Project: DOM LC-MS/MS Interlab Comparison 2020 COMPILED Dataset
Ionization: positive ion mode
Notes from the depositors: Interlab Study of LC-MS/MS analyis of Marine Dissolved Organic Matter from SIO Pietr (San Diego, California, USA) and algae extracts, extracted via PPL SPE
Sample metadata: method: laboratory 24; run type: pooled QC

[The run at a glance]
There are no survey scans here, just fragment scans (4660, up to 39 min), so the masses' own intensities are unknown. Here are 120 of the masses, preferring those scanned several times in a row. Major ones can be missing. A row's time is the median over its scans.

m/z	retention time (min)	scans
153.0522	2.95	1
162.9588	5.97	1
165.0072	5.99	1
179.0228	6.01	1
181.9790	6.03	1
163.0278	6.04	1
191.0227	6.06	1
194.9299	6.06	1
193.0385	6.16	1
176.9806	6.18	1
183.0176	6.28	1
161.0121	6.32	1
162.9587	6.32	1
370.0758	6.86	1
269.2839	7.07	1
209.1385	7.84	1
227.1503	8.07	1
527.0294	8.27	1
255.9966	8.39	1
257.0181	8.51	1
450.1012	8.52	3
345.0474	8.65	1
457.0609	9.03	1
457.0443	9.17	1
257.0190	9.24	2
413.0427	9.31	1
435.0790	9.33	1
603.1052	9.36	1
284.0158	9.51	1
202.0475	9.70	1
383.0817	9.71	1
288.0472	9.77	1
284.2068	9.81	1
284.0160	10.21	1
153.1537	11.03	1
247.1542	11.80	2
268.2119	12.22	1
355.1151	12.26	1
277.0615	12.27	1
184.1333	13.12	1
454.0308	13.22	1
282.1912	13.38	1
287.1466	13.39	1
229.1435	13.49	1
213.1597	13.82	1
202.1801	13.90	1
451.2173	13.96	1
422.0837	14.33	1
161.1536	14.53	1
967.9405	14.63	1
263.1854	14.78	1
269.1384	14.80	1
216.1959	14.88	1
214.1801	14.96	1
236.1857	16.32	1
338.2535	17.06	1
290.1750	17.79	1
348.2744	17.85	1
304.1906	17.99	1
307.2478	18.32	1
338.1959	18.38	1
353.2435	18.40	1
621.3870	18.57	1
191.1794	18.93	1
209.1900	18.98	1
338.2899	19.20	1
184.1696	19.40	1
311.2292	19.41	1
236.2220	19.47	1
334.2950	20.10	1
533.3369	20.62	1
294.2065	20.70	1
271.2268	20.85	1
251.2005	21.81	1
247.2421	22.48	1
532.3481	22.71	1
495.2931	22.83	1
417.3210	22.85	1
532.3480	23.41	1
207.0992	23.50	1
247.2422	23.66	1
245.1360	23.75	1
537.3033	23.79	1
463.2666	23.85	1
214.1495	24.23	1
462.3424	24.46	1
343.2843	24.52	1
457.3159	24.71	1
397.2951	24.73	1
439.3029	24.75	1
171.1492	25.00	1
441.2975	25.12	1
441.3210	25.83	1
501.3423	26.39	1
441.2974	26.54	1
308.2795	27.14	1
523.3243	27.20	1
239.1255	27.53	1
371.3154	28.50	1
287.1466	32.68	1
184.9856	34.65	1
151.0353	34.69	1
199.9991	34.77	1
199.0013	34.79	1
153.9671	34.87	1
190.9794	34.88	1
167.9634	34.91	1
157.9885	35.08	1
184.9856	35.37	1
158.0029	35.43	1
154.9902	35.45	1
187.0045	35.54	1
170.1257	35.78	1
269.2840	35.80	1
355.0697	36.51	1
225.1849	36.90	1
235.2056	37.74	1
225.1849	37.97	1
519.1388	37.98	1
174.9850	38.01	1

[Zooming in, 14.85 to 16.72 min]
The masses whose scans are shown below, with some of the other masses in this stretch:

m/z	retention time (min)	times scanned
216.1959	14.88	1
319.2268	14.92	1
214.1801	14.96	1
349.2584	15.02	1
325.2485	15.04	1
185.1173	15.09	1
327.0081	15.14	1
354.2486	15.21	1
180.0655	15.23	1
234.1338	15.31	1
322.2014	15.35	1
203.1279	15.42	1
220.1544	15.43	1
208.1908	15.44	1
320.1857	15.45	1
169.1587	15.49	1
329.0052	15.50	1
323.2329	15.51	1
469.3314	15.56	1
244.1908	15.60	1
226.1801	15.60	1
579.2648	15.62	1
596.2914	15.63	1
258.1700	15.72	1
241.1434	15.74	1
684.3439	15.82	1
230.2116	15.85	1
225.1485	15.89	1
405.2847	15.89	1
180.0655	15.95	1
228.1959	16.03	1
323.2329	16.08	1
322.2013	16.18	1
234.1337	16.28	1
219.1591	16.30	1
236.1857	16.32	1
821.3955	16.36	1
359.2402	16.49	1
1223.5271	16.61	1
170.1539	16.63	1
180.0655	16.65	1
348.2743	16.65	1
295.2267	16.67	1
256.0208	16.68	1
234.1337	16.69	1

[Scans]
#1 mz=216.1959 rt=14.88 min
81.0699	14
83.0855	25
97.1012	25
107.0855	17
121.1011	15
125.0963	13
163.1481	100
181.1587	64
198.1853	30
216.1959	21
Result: Ion formula C12H26NO2+; adduct and structure open.
Peak assignments: 81.0699 = C6H9+ | 83.0855 = C6H11+ (C6H15NO2 lost) | 97.1012 = C7H13+ (C5H13NO2 lost) | 107.0855 = C8H11+ | 121.1011 = C9H13+ | 163.1481 = C12H19+ (2 H2O + NH3 lost) | 181.1587 = C12H21O+ (H2O + NH3 lost) | 198.1853 = C12H24NO+ (H2O lost) | 216.1959 = precursor

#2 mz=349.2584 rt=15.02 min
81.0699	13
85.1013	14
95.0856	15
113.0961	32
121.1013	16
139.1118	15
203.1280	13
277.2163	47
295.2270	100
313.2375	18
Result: Likely formula C18H36O6 ([M+H]+, ion C18H37O6+).
Ranked candidates for C18H36O6 [M+H]+: 0.34 9,10,12,13-Tetrahydroxyoctadecanoic acid, CCCCCC(O)C(O)CC(O)C(O)CCCCCCCC(=O)O | 0.06 Tetrasclerol E, CCCC(O)C(O)CCC(O)C(O)CCCCCCCCC(=O)O | 0.60 something else
Peak assignments: 81.0699 = C6H9+ | 85.1013 = C6H13+ | 95.0856 = C7H11+ | 113.0961 = C7H13O+ | 121.1013 = C9H13+ | 139.1118 = C9H15O+ | 203.1280 = C10H19O4+ (C8H18O2 lost) | 277.2163 = C18H29O2+ | 295.2270 = C18H31O3+ (3 H2O lost) | 313.2375 = C18H33O4+ (2 H2O lost)

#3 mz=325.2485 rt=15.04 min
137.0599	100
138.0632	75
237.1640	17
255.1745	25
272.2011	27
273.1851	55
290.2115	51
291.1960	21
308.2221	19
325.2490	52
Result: Ion formula probably C18H33N2O3+. This spectrum alone may not be enough to confirm it.
Peak assignments: 137.0599 = C8H9O2+ (C10H24N2O lost) | 272.2011 = C18H26NO+ (2 H2O + NH3 lost) | 290.2115 = C18H28NO2+ (H2O + NH3 lost) | 308.2221 = C18H30NO3+ (NH3 lost) | 325.2490 = precursor

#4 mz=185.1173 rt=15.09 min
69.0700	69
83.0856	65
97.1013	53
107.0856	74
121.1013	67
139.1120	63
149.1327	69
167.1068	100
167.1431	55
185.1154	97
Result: Losses from the precursor: H2O to 167.1068, CH2O2 to 139.1120, CH2O2 + H2O to 121.1013. By mass alone: 167.1068 C10H15O2+, 139.1120 C9H15O+, 121.1013 C9H13+, 107.0856 C8H11+, 97.1013 C7H13+, 83.0856 C6H11+, 69.0700 C5H9+.

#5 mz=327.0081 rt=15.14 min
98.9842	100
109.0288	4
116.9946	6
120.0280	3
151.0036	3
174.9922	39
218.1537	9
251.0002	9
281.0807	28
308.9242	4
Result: Ion formula C9H19Cl3O4P+; adduct and structure open. Class: Organic phosphoric acids and derivatives.
Ranked candidates for C9H18Cl3O4P [M+H]+: 0.25 Tris(1-chloro-2-propyl)phosphate, CC(CCl)OP(=O)(OC(C)CCl)OC(C)CCl | 0.23 Tris(2-chloropropyl) phosphate, CC(Cl)COP(=O)(OCC(C)Cl)OCC(C)Cl | 0.52 something else

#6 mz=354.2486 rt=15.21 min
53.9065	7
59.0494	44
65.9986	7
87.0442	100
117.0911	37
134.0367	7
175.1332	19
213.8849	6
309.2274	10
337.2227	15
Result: Likely formula C16H32O7 ([M+NH4]+, ion C16H36NO7+).
Ranked candidates for C16H32O7 [M+NH4]+: 0.11 CC(O)COC(C)COC(C)COC(C)COC(C)COC=O (in silico) | 0.05 CC(COC(C)COC(C)COC(C)COC(C)CO)OC=O (in silico) | 0.84 something else
Peak assignments: 59.0494 = C3H7O+ | 87.0442 = C4H7O2+ | 117.0911 = C6H13O2+ | 175.1332 = C9H19O3+ (C7H17NO4 lost) | 309.2274 = C15H33O6+ (CH3NO lost) | 337.2227 = C16H33O7+ (NH3 lost)

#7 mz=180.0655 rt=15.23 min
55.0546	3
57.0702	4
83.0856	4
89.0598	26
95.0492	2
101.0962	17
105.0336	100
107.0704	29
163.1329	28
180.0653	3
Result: Ion formula C9H10NO3+; adduct and structure open.

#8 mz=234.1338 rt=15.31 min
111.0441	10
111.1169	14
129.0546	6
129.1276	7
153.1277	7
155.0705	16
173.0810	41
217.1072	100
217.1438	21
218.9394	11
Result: [M+NH4]+ of C10H16O5; probably Lactone G (AA-DEG), O=C1CCCCC(=O)OCCOCCO1 or a near isomer.
Ranked candidates for C10H16O5 [M+NH4]+: 0.43 Lactone G (AA-DEG), O=C1CCCCC(=O)OCCOCCO1 | 0.57 something else
Peak assignments: 111.0441 = C6H7O2+ | 111.1169 = C8H15+ (C2H5NO5 lost) | 129.0546 = C6H9O3+ (C4H11NO2 lost) | 129.1276 = C8H17O+ (C2H3NO4 lost) | 155.0705 = C8H11O3+ | 173.0810 = C8H13O4+ (C2H7NO lost) | 217.1072 = C10H17O5+ (NH3 lost)

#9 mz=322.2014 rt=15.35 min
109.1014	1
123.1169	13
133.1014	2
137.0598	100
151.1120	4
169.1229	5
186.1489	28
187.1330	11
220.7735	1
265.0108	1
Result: Ion formula C18H28NO4+; adduct and structure open.
Peak assignments: 123.1169 = C9H15+ (C9H13NO4 lost) | 137.0598 = C8H9O2+ (C10H19NO2 lost) | 151.1120 = C10H15O+ (C8H13NO3 lost) | 169.1229 = C10H17O2+ (C8H11NO2 lost) | 186.1489 = C10H20NO2+ (C8H8O2 lost) | 187.1330 = C10H19O3+ (C8H9NO lost)

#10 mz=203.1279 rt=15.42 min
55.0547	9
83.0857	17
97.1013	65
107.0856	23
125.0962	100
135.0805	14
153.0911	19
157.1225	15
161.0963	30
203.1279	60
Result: Ion formula C10H19O4+; adduct and structure open.
Peak assignments: 55.0547 = C4H7+ (C6H12O4 lost) | 83.0857 = C6H11+ (C4H8O4 lost) | 97.1013 = C7H13+ (C3H6O4 lost) | 107.0856 = C8H11+ | 125.0962 = C8H13O+ (C2H6O3 lost) | 135.0805 = C9H11O+ | 153.0911 = C9H13O2+ | 157.1225 = C9H17O2+ (CH2O2 lost) | 203.1279 = precursor

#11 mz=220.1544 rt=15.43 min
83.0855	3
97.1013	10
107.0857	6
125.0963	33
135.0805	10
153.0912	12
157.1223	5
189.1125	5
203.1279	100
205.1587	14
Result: Likely formula C10H18O4 ([M+NH4]+, ion C10H22NO4+).
Ranked candidates for C10H18O4 [M+NH4]+: 0.23 COC(=O)CCCCCCCC(=O)O | 0.21 Sebacic acid, O=C(O)CCCCCCCCC(=O)O | 0.56 something else
Peak assignments: 97.1013 = C7H13+ (C3H9NO4 lost) | 107.0857 = C8H11+ | 125.0963 = C8H13O+ | 135.0805 = C9H11O+ | 153.0912 = C9H13O2+ | 157.1223 = C9H17O2+ (CH5NO2 lost) | 189.1125 = C9H17O4+ (CH5N lost) | 203.1279 = C10H19O4+ (NH3 lost)

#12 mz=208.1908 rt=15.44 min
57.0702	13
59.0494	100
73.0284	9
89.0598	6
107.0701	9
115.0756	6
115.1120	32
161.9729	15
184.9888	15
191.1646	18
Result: Likely formula C10H22O3 ([M+NH4]+, ion C10H26NO3+). Class: Organooxygen compounds.
Ranked candidates for C10H22O3 [M+NH4]+: 0.12 1-(1-butoxypropan-2-yloxy)propan-2-ol, CCCCOCC(C)OCC(C)O | 0.88 something else
Peak assignments: 57.0702 = C4H9+ | 59.0494 = C3H7O+ | 73.0284 = C3H5O2+ | 89.0598 = C4H9O2+ | 107.0701 = C4H11O3+ (C6H15N lost) | 115.1120 = C7H15O+ | 191.1646 = C10H23O3+ (NH3 lost)

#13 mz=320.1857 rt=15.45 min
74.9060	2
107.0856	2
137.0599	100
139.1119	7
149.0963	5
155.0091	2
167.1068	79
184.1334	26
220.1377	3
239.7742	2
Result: Likely formula C18H25NO4 ([M+H]+, ion C18H26NO4+). Class: Phenols.
Peak assignments: 137.0599 = C8H9O2+ (C10H17NO2 lost) | 139.1119 = C9H15O+ (C9H11NO3 lost) | 149.0963 = C10H13O+ (C8H13NO3 lost) | 167.1068 = C10H15O2+ (C8H11NO2 lost) | 184.1334 = C10H18NO2+ (C8H8O2 lost)

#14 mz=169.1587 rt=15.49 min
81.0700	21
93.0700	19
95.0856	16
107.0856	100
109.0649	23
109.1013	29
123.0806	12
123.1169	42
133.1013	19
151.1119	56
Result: Likely formula C11H20O ([M+H]+, ion C11H21O+).
Ranked candidates for C11H20O [M+H]+: 0.05 4,8-Dimethylnona-3,7-dien-2-ol, CC(C)=CCCC(C)=CC(C)O | 0.05 5,7-dimethylnon-5-en-2-one, CCC(C)C=C(C)CCC(C)=O | 0.05 6,8-dimethylnon-5-en-2-one, CC(=O)CCC=C(C)CC(C)C | 0.05 5-methyldec-5-en-2-one, CCCCC=C(C)CCC(C)=O | 0.80 something else
Peak assignments: 81.0700 = C6H9+ (C5H12O lost) | 95.0856 = C7H11+ (C4H10O lost) | 107.0856 = C8H11+ | 109.1013 = C8H13+ (C3H8O lost) | 123.1169 = C9H15+ (C2H6O lost)

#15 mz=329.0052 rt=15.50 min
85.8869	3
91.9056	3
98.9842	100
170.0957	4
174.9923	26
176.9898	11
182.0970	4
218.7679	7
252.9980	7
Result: Ion formula probably C9H19Cl3O4P+. The selected precursor is its M+2 isotope peak.

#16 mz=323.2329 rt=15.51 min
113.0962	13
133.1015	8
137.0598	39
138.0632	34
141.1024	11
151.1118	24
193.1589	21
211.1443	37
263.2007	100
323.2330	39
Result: Likely formula C18H30N2O3 ([M+H]+, ion C18H31N2O3+).
Peak assignments: 113.0962 = C7H13O+ | 133.1015 = C10H13+ (C8H18N2O3 lost) | 137.0598 = C8H9O2+ (C10H22N2O lost) | 141.1024 = C7H13N2O+ (C11H18O2 lost) | 151.1118 = C10H15O+ (C8H16N2O2 lost) | 193.1589 = C13H21O+ (C5H10N2O2 lost) | 211.1443 = C11H19N2O2+ (C7H12O lost) | 263.2007 = C17H27O2+ (CH4N2O lost) | 323.2330 = precursor

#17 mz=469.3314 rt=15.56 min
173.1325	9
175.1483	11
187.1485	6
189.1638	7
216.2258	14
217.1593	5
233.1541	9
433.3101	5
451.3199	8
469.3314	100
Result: Ion formula C30H45O4+; adduct and structure open.
Peak assignments: 173.1325 = C13H17+ | 175.1483 = C13H19+ | 187.1485 = C14H19+ | 189.1638 = C14H21+ | 217.1593 = C15H21O+ | 233.1541 = C15H21O2+ | 433.3101 = C30H41O2+ (2 H2O lost) | 451.3199 = C30H43O3+ (H2O lost) | 469.3314 = precursor

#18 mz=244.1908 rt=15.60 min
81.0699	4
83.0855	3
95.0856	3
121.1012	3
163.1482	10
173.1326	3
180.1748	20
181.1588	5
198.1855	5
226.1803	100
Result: Likely formula C13H25NO3 ([M+H]+, ion C13H26NO3+).
Ranked candidates for C13H25NO3 [M+H]+: 0.21 13-amino-13-oxotridecanoic acid, NC(=O)CCCCCCCCCCCC(=O)O (in silico) | 0.79 something else
Peak assignments: 163.1482 = C12H19+ | 180.1748 = C12H22N+ (CH2O2 + H2O lost) | 181.1588 = C12H21O+ (CH5NO2 lost) | 198.1855 = C12H24NO+ (CH2O2 lost) | 226.1803 = C13H24NO2+ (H2O lost)

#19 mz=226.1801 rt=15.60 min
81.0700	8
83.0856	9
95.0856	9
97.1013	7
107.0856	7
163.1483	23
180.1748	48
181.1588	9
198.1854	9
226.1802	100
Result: Elutes with scan 18, and together they fit one molecule, C13H25NO3, as [M+H]+ there and [M+H-H2O]+ here. That would make the ion C13H24NO2+.
Peak assignments: 81.0700 = C6H9+ (C7H15NO2 lost) | 83.0856 = C6H11+ (C7H13NO2 lost) | 95.0856 = C7H11+ (C6H13NO2 lost) | 97.1013 = C7H13+ (C6H11NO2 lost) | 107.0856 = C8H11+ (C5H13NO2 lost) | 163.1483 = C12H19+ (CH5NO2 lost) | 180.1748 = C12H22N+ (CH2O2 lost) | 181.1588 = C12H21O+ (CH3NO lost) | 198.1854 = C12H24NO+ (CO lost) | 226.1802 = precursor

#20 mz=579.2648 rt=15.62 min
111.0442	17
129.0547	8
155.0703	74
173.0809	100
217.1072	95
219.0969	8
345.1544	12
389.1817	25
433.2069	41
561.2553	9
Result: Ion formula probably C26H43O14+.
Ranked candidates for C26H42O14 [M+H]+: 0.18 O=C(O)CCCCC(=O)OCCOCCOC(=O)CCCCC(=O)OCCOCCOC(=O)CCCCC(=O)O (in silico) | 0.82 something else
Peak assignments: 111.0442 = C6H7O2+ | 129.0547 = C6H9O3+ | 155.0703 = C8H11O3+ | 173.0809 = C8H13O4+ | 217.1072 = C10H17O5+ | 345.1544 = C16H25O8+ | 389.1817 = C18H29O9+ (C8H14O5 lost) | 433.2069 = C20H33O10+ (C6H10O4 lost) | 561.2553 = C26H41O13+ (H2O lost)

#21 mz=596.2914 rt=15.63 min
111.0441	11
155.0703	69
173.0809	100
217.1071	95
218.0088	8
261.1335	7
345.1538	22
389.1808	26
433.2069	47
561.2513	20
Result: Likely formula C26H42O14 ([M+NH4]+, ion C26H46NO14+). Class: Carboxylic acids and derivatives.
Ranked candidates for C26H42O14 [M+NH4]+: 0.19 O=C(O)CCCCC(=O)OCCOCCOC(=O)CCCCC(=O)OCCOCCOC(=O)CCCCC(=O)O (in silico) | 0.81 something else
Peak assignments: 111.0441 = C6H7O2+ | 155.0703 = C8H11O3+ | 173.0809 = C8H13O4+ | 217.1071 = C10H17O5+ | 261.1335 = C12H21O6+ | 345.1538 = C16H25O8+ | 389.1808 = C18H29O9+ | 433.2069 = C20H33O10+ (C6H13NO4 lost)

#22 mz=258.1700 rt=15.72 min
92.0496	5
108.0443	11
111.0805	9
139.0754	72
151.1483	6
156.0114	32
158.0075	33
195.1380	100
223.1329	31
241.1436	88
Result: Ion formula C13H24NO4+; adduct and structure open.
Peak assignments: 111.0805 = C7H11O+ (C6H13NO3 lost) | 139.0754 = C8H11O2+ (C5H13NO2 lost) | 151.1483 = C11H19+ (C2H5NO4 lost) | 195.1380 = C12H19O2+ (CH5NO2 lost) | 223.1329 = C13H19O3+ (H2O + NH3 lost) | 241.1436 = C13H21O4+ (NH3 lost)

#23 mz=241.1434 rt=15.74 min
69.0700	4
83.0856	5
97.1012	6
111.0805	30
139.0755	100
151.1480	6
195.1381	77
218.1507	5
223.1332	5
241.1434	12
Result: Ion formula C13H21O4+; adduct and structure open.
Peak assignments: 69.0700 = C5H9+ (C8H12O4 lost) | 83.0856 = C6H11+ (C7H10O4 lost) | 97.1012 = C7H13+ (C6H8O4 lost) | 111.0805 = C7H11O+ (C6H10O3 lost) | 139.0755 = C8H11O2+ (C5H10O2 lost) | 151.1480 = C11H19+ (C2H2O4 lost) | 195.1381 = C12H19O2+ (CH2O2 lost) | 223.1332 = C13H19O3+ (H2O lost) | 241.1434 = precursor

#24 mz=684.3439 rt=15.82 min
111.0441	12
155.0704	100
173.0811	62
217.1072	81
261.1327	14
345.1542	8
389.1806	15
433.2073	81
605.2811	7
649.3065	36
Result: Likely formula C30H50O16 ([M+NH4]+, ion C30H54NO16+).
Peak assignments: 111.0441 = C6H7O2+ | 155.0704 = C8H11O3+ | 173.0811 = C8H13O4+ | 217.1072 = C10H17O5+ | 261.1327 = C12H21O6+ | 345.1542 = C16H25O8+ | 389.1806 = C18H29O9+ | 433.2073 = C20H33O10+ | 605.2811 = C28H45O14+ | 649.3065 = C30H49O15+ (H2O + NH3 lost)

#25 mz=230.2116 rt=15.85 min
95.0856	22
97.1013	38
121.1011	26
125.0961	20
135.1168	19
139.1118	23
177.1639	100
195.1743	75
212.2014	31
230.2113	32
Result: Ion formula C13H28NO2+; adduct and structure open.
Peak assignments: 95.0856 = C7H11+ | 97.1013 = C7H13+ (C6H15NO2 lost) | 121.1011 = C9H13+ | 125.0961 = C8H13O+ | 135.1168 = C10H15+ | 177.1639 = C13H21+ (2 H2O + NH3 lost) | 195.1743 = C13H23O+ (H2O + NH3 lost) | 212.2014 = C13H26NO+ (H2O lost) | 230.2113 = precursor

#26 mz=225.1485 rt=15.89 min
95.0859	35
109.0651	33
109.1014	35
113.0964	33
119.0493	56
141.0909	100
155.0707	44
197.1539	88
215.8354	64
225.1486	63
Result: Likely formula C13H20O3 ([M+H]+, ion C13H21O3+).
Peak assignments: 95.0859 = C7H11+ (C6H10O3 lost) | 109.0651 = C7H9O+ (C6H12O2 lost) | 109.1014 = C8H13+ (C5H8O3 lost) | 113.0964 = C7H13O+ (C6H8O2 lost) | 119.0493 = C8H7O+ | 141.0909 = C8H13O2+ (C5H8O lost) | 155.0707 = C8H11O3+ (C5H10 lost) | 197.1539 = C12H21O2+ (CO lost) | 225.1486 = precursor

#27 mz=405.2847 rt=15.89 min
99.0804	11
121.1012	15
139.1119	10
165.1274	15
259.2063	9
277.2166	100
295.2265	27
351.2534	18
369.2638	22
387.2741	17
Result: A weak lead: MG 18:1;O3, C21H40O7, [M+H]+.
Peak assignments: 99.0804 = C6H11O+ | 121.1012 = C9H13+ | 139.1119 = C9H15O+ | 165.1274 = C11H17O+ | 259.2063 = C18H27O+ | 277.2166 = C18H29O2+ | 295.2265 = C18H31O3+ | 351.2534 = C21H35O4+ (3 H2O lost) | 369.2638 = C21H37O5+ (2 H2O lost) | 387.2741 = C21H39O6+ (H2O lost)

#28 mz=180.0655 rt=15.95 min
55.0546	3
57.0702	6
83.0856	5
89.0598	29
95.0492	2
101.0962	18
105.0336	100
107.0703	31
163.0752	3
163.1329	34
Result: Ion formula C9H10NO3+; adduct and structure open.

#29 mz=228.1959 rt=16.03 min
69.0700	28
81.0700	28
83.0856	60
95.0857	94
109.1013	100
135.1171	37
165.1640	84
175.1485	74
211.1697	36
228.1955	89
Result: Ion formula C13H26NO2+; adduct and structure open.
Peak assignments: 69.0700 = C5H9+ (C8H17NO2 lost) | 81.0700 = C6H9+ (C7H17NO2 lost) | 83.0856 = C6H11+ (C7H15NO2 lost) | 95.0857 = C7H11+ (C6H15NO2 lost) | 109.1013 = C8H13+ (C5H13NO2 lost) | 135.1171 = C10H15+ | 165.1640 = C12H21+ (CH5NO2 lost) | 175.1485 = C13H19+ (2 H2O + NH3 lost) | 211.1697 = C13H23O2+ (NH3 lost) | 228.1955 = precursor

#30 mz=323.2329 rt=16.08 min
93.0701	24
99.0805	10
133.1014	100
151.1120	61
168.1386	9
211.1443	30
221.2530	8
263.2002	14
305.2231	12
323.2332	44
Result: Ion formula C18H31N2O3+; adduct and structure open.
Peak assignments: 93.0701 = C7H9+ | 99.0805 = C6H11O+ | 133.1014 = C10H13+ (C8H18N2O3 lost) | 151.1120 = C10H15O+ (C8H16N2O2 lost) | 168.1386 = C10H18NO+ (C8H13NO2 lost) | 211.1443 = C11H19N2O2+ (C7H12O lost) | 263.2002 = C17H27O2+ (CH4N2O lost) | 305.2231 = C18H29N2O2+ (H2O lost) | 323.2332 = precursor

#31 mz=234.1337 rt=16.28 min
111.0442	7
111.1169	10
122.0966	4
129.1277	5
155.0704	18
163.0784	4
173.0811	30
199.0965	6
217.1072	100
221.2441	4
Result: [M+NH4]+ of C10H16O5: Lactone G (AA-DEG), O=C1CCCCC(=O)OCCOCCO1, or an isomer much like it.
Ranked candidates for C10H16O5 [M+NH4]+: 0.44 Lactone G (AA-DEG), O=C1CCCCC(=O)OCCOCCO1 | 0.56 something else
Peak assignments: 111.0442 = C6H7O2+ | 111.1169 = C8H15+ (C2H5NO5 lost) | 129.1277 = C8H17O+ (C2H3NO4 lost) | 155.0704 = C8H11O3+ | 173.0811 = C8H13O4+ (C2H7NO lost) | 199.0965 = C10H15O4+ (H2O + NH3 lost) | 217.1072 = C10H17O5+ (NH3 lost)

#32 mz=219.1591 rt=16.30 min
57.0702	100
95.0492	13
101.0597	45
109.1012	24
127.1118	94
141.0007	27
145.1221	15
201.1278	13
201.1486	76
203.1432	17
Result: [M+H]+ of C11H22O4. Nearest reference: MG 8:0; the fit is partial. Branching and the place of the chain on the backbone are not determined.
Peak assignments: 57.0702 = C4H9+ (C7H14O4 lost) | 109.1012 = C8H13+ | 127.1118 = C8H15O+ (C3H8O3 lost) | 145.1221 = C8H17O2+ (C3H6O2 lost) | 201.1486 = C11H21O3+ (H2O lost)

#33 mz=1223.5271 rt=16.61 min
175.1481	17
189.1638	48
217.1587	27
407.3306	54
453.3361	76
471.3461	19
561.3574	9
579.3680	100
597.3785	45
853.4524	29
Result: No confident match or formula.

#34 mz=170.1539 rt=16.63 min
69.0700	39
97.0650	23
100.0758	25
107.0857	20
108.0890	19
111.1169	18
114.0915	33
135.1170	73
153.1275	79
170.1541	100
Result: Ion formula C10H20NO+; adduct and structure open.
Peak assignments: 69.0700 = C5H9+ (C5H11NO lost) | 97.0650 = C6H9O+ (C4H11N lost) | 100.0758 = C5H10NO+ (C5H10 lost) | 107.0857 = C8H11+ | 111.1169 = C8H15+ (C2H5NO lost) | 114.0915 = C6H12NO+ (C4H8 lost) | 135.1170 = C10H15+ (H2O + NH3 lost) | 153.1275 = C10H17O+ (NH3 lost) | 170.1541 = precursor

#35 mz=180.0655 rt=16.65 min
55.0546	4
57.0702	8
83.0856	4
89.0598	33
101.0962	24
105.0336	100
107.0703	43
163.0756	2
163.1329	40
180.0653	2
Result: Ion formula C9H10NO3+; adduct and structure open.

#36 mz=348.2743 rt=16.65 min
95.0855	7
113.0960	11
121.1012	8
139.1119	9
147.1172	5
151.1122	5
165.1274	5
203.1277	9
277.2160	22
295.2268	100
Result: A weak lead: FA 18:1;O3, C18H34O5, [M+NH4]+.
Peak assignments: 95.0855 = C7H11+ | 113.0960 = C7H13O+ | 121.1012 = C9H13+ | 139.1119 = C9H15O+ | 147.1172 = C11H15+ | 151.1122 = C10H15O+ | 165.1274 = C11H17O+ | 203.1277 = C10H19O4+ (C8H19NO lost) | 277.2160 = C18H29O2+ | 295.2268 = C18H31O3+ (2 H2O + NH3 lost)

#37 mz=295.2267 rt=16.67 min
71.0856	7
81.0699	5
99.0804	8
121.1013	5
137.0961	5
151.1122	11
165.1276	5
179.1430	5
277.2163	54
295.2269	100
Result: Comes out with scan 36, and the two masses fit one molecule, C18H34O5, as [M+NH4]+ there and [M+H-2H2O]+ here. So this ion is probably C18H31O3+.
Peak assignments: 71.0856 = C5H11+ | 81.0699 = C6H9+ | 99.0804 = C6H11O+ (C12H20O2 lost) | 121.1013 = C9H13+ (C9H18O3 lost) | 137.0961 = C9H13O+ (C9H18O2 lost) | 151.1122 = C10H15O+ (C8H16O2 lost) | 165.1276 = C11H17O+ (C7H14O2 lost) | 179.1430 = C12H19O+ (C6H12O2 lost) | 277.2163 = C18H29O2+ (H2O lost) | 295.2269 = precursor

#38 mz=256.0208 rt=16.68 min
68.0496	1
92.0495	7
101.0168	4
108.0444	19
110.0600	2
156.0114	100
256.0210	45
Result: Tentatively Sulfathiazole, Nc1ccc(S(=O)(=O)Nc2nccs2)cc1 (C9H9N3O2S2, [M+H]+).
Ranked candidates for C9H9N3O2S2 [M+H]+: 0.68 Sulfathiazole, Nc1ccc(S(=O)(=O)Nc2nccs2)cc1 | 0.32 something else
Peak assignments: 92.0495 = C6H6N+ (C3H4N2O2S2 lost) | 108.0444 = C6H6NO+ (C3H4N2OS2 lost) | 156.0114 = C6H6NO2S+ (C3H4N2S lost) | 256.0210 = precursor

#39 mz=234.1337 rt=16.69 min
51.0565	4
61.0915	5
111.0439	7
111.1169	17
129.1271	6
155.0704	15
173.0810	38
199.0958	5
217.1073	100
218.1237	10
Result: Ion formula C10H20NO5+; adduct and structure open.
Peak assignments: 111.0439 = C6H7O2+ | 111.1169 = C8H15+ (C2H5NO5 lost) | 129.1271 = C8H17O+ (C2H3NO4 lost) | 155.0704 = C8H11O3+ | 173.0810 = C8H13O4+ (C2H7NO lost) | 199.0958 = C10H15O4+ (H2O + NH3 lost) | 217.1073 = C10H17O5+ (NH3 lost)

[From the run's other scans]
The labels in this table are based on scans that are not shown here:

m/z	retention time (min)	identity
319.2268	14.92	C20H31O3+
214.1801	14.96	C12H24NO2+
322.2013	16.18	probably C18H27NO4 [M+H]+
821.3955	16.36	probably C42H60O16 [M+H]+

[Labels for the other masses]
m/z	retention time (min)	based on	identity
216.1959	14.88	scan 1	C12H26NO2+
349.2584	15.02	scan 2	probably C18H36O6 [M+H]+
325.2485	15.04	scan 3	tentatively C18H33N2O3+
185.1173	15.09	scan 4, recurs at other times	not assigned (perhaps background, or a peak's tail)
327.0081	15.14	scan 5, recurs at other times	C9H19Cl3O4P+ (perhaps background, or a peak's tail)
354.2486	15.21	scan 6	probably C16H32O7 [M+NH4]+
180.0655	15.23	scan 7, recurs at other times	probably C9H10NO3+ (perhaps background, or a peak's tail)
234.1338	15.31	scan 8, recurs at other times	likely Lactone G (AA-DEG) or an isomer, C10H16O5 [M+NH4]+, usually a lab contaminant (perhaps background, or a peak's tail)
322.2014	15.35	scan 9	C18H28NO4+
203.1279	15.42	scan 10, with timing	probably [M+H]+ of the molecule that gives 220.1544 (C10H18O4)
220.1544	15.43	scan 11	probably C10H18O4 [M+NH4]+
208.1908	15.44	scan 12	probably C10H22O3 [M+NH4]+
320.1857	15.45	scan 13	probably C18H25NO4 [M+H]+
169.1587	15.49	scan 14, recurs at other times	probably C11H20O [M+H]+ (perhaps background, or a peak's tail)
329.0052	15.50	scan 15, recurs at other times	perhaps an isotope peak of C9H19Cl3O4P+ (perhaps background, or a peak's tail)
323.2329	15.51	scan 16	probably C18H30N2O3 [M+H]+
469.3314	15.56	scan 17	C30H45O4+
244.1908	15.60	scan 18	probably C13H25NO3 [M+H]+
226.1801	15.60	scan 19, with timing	probably [M+H-H2O]+ of the molecule that gives 244.1908 (C13H25NO3)
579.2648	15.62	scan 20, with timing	probably [M+H]+ of the molecule that gives 596.2914 (C26H42O14)
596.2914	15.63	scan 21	probably C26H42O14 [M+NH4]+
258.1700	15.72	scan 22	C13H24NO4+
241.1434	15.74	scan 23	C13H21O4+
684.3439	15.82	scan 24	probably C30H50O16 [M+NH4]+
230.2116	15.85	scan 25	C13H28NO2+
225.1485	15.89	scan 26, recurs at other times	probably C13H20O3 [M+H]+ (perhaps background, or a peak's tail)
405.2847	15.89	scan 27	tentatively MG 18:1;O3, C21H40O7 [M+H]+
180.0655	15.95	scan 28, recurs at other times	probably C9H10NO3+ (perhaps background, or a peak's tail)
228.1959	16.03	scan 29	C13H26NO2+
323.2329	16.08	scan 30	C18H31N2O3+
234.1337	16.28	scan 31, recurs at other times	Lactone G (AA-DEG) or an isomer, C10H16O5 [M+NH4]+, usually a lab contaminant (perhaps background, or a peak's tail)
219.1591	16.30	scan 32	tentatively MG 8:0 or an isomer, C11H22O4 [M+H]+
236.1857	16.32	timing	probably [M+NH4]+ of the molecule that gives 219.1591 (tentatively MG 8:0 or an isomer)
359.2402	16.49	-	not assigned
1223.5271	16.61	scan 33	not assigned
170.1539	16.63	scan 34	C10H20NO+
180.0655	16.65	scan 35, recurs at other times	probably C9H10NO3+ (perhaps background, or a peak's tail)
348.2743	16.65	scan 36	tentatively FA 18:1;O3, C18H34O5 [M+NH4]+
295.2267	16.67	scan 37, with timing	probably [M+H-2H2O]+ of the molecule that gives 348.2743 (tentatively FA 18:1;O3)
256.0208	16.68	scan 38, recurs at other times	tentatively Sulfathiazole, C9H9N3O2S2 [M+H]+, often an added standard (perhaps background, or a peak's tail)
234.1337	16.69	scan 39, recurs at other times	C10H20NO5+ (perhaps background, or a peak's tail)

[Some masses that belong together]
- At 15.43 min, 2 masses probably come from one molecule, C10H18O4: 220.1544 [M+NH4]+ and 203.1279 [M+H]+.
- At 15.60 min, 2 masses probably come from one molecule, C13H25NO3: 244.1908 [M+H]+ and 226.1801 [M+H-H2O]+.
- At 15.63 min, 2 masses probably come from one molecule, C26H42O14: 596.2914 [M+NH4]+ and 579.2648 [M+H]+.
- At 16.30 min, 2 masses probably come from one molecule, tentatively MG 8:0 or an isomer (C11H22O4): 219.1591 [M+H]+ and 236.1857 [M+NH4]+.
- At 16.65 min, 2 masses probably come from one molecule, tentatively FA 18:1;O3 (C18H34O5): 348.2743 [M+NH4]+ and 295.2267 [M+H-2H2O]+.